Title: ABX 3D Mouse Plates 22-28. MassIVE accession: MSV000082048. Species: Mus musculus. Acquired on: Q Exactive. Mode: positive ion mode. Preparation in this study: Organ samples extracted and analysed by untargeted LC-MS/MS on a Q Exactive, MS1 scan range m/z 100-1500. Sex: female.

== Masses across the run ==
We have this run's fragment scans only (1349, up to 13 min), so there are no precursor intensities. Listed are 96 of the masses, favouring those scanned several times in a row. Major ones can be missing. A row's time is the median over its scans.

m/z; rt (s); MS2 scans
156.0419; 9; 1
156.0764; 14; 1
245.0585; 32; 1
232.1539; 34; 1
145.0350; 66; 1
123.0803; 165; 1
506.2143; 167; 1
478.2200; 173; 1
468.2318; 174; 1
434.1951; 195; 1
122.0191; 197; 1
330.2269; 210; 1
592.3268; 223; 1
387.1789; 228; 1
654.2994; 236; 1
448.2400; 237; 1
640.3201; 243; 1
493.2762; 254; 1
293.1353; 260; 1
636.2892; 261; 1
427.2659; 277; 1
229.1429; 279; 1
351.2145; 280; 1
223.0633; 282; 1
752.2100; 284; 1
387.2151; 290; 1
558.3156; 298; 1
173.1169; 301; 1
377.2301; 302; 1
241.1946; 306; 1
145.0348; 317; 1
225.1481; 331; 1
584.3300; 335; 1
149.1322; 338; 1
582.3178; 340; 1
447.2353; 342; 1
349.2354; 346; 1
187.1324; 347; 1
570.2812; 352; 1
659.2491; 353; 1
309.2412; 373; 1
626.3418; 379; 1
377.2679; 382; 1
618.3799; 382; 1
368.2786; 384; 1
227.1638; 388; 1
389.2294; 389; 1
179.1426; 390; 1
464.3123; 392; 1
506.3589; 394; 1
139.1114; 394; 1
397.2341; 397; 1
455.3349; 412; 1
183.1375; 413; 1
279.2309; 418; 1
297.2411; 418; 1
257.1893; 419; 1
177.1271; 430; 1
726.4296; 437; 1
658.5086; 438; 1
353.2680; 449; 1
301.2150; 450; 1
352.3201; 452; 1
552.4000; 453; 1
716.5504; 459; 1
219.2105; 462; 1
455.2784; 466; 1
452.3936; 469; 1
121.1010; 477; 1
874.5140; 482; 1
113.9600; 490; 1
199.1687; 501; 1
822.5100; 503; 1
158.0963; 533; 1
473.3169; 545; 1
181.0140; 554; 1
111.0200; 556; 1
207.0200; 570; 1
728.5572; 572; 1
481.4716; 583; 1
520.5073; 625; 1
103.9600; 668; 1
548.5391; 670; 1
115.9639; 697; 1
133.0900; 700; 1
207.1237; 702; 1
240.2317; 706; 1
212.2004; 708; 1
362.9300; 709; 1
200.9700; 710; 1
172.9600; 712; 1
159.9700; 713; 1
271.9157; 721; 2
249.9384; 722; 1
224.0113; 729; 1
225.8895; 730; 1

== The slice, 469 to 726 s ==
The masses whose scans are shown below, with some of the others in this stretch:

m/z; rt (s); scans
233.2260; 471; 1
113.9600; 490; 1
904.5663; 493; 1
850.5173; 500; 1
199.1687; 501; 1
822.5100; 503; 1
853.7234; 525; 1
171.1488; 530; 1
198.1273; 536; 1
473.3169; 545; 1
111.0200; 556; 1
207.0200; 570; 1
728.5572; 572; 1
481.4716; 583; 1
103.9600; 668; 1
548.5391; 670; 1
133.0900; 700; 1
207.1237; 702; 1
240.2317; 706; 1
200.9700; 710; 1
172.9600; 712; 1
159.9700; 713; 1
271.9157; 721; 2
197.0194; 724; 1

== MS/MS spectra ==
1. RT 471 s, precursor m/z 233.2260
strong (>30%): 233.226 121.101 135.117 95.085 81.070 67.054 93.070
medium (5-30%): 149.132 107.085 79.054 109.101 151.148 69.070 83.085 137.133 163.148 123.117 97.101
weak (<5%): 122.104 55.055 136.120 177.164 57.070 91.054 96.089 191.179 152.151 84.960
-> Ion formula C17H29+; adduct and structure open. Confidence 1.00.
Peaks:
  233.226 = C17H29+ (precursor)
  163.148 = C12H19+ (C5H10 lost)
  151.148 = C11H19+ (C6H10 lost)
  149.132 = C11H17+ (C6H12 lost)
  137.133 = C10H17+ (C7H12 lost)
  135.117 = C10H15+ (C7H14 lost)
  123.117 = C9H15+
  121.101 = C9H13+
  109.101 = C8H13+
  107.085 = C8H11+
  97.101 = C7H13+
  95.085 = C7H11+
  93.070 = C7H9+
  83.085 = C6H11+
  81.070 = C6H9+
  79.054 = C6H7+
  69.070 = C5H9+
  67.054 = C5H7+
  55.055 = C4H7+

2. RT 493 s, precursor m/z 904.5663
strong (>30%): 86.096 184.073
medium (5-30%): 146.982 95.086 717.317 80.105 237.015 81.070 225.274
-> Probably PC 42:9;O3, C50H82NO11P, as [M+H]+. Confidence 0.81.
Peaks:
  237.015 = C7H10O7P+
  184.073 = C5H15NO4P+
  95.086 = C7H11+
  86.096 = C5H12N+
  81.070 = C6H9+

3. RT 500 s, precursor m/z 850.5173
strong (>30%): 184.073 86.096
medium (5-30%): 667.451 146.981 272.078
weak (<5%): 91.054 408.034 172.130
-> Tentative composition C44H78NNaO11P+. Confidence 0.69.
Peaks:
  146.981 = C2H5NaO4P+
  91.054 = C7H7+
  86.096 = C5H12N+

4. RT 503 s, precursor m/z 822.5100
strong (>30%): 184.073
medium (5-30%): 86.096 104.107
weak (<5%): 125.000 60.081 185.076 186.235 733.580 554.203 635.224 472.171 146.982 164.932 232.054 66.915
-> By mass alone: 104.107 C5H14NO+, 86.096 C5H12N+. No confident formula. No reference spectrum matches.

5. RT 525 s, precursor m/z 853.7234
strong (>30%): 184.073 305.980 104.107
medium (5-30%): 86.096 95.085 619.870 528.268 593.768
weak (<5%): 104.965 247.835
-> By mass alone: 104.107 C5H14NO+, 95.085 C7H11+, 86.096 C5H12N+. No confident formula. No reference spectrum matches.

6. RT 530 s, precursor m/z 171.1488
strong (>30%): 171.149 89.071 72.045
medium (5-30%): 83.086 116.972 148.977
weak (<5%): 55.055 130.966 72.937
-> Likely formula C9H18N2O ([M+H]+, ion C9H19N2O+). Confidence 0.90.
Peaks:
  171.149 = C9H19N2O+ (precursor)
  89.071 = C3H9N2O+ (C6H10 lost)
  83.086 = C6H11+ (C3H8N2O lost)
  72.045 = C3H6NO+ (C6H13N lost)
  55.055 = C4H7+
Candidates for C9H18N2O [M+H]+, with the chance of each:
  3-Cyclohexyl-1,1-dimethylurea, CN(C)C(=O)NC1CCCCC1, p=0.19
  other, p=0.81

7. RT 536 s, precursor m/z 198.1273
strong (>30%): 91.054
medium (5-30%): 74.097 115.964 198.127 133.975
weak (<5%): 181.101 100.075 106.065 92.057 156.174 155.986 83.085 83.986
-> Ion formula C14H16N+; adduct and structure open. Confidence 1.00. Likely class: Benzene and substituted derivatives.
Peaks:
  198.127 = C14H16N+ (precursor)
  181.101 = C14H13+ (NH3 lost)
  91.054 = C7H7+

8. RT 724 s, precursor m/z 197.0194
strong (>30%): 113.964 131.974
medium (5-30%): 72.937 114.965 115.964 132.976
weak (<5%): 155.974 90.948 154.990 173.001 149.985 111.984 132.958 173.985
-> Likely inorganic or metal-containing ion. Confidence 0.80.

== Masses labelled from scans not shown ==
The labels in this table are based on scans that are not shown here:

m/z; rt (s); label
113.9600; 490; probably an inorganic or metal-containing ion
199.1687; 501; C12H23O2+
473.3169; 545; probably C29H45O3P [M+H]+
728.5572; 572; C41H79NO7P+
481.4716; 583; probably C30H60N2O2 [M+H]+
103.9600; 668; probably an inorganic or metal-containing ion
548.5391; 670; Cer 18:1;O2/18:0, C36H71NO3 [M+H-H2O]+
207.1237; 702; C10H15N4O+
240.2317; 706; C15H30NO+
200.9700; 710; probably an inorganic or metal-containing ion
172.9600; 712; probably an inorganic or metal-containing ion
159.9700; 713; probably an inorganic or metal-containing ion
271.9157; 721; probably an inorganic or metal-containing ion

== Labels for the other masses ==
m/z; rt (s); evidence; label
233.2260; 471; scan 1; C17H29+
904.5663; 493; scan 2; likely PC 42:9;O3, C50H82NO11P [M+H]+
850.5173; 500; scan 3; tentatively C44H78NNaO11P+
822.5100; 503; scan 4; unlabelled
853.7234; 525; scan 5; unlabelled
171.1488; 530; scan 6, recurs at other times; probably C9H18N2O [M+H]+ (perhaps background, or a peak's tail)
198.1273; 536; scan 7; C14H16N+
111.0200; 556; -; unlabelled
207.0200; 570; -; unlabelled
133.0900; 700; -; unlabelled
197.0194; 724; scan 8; probably an inorganic or metal-containing ion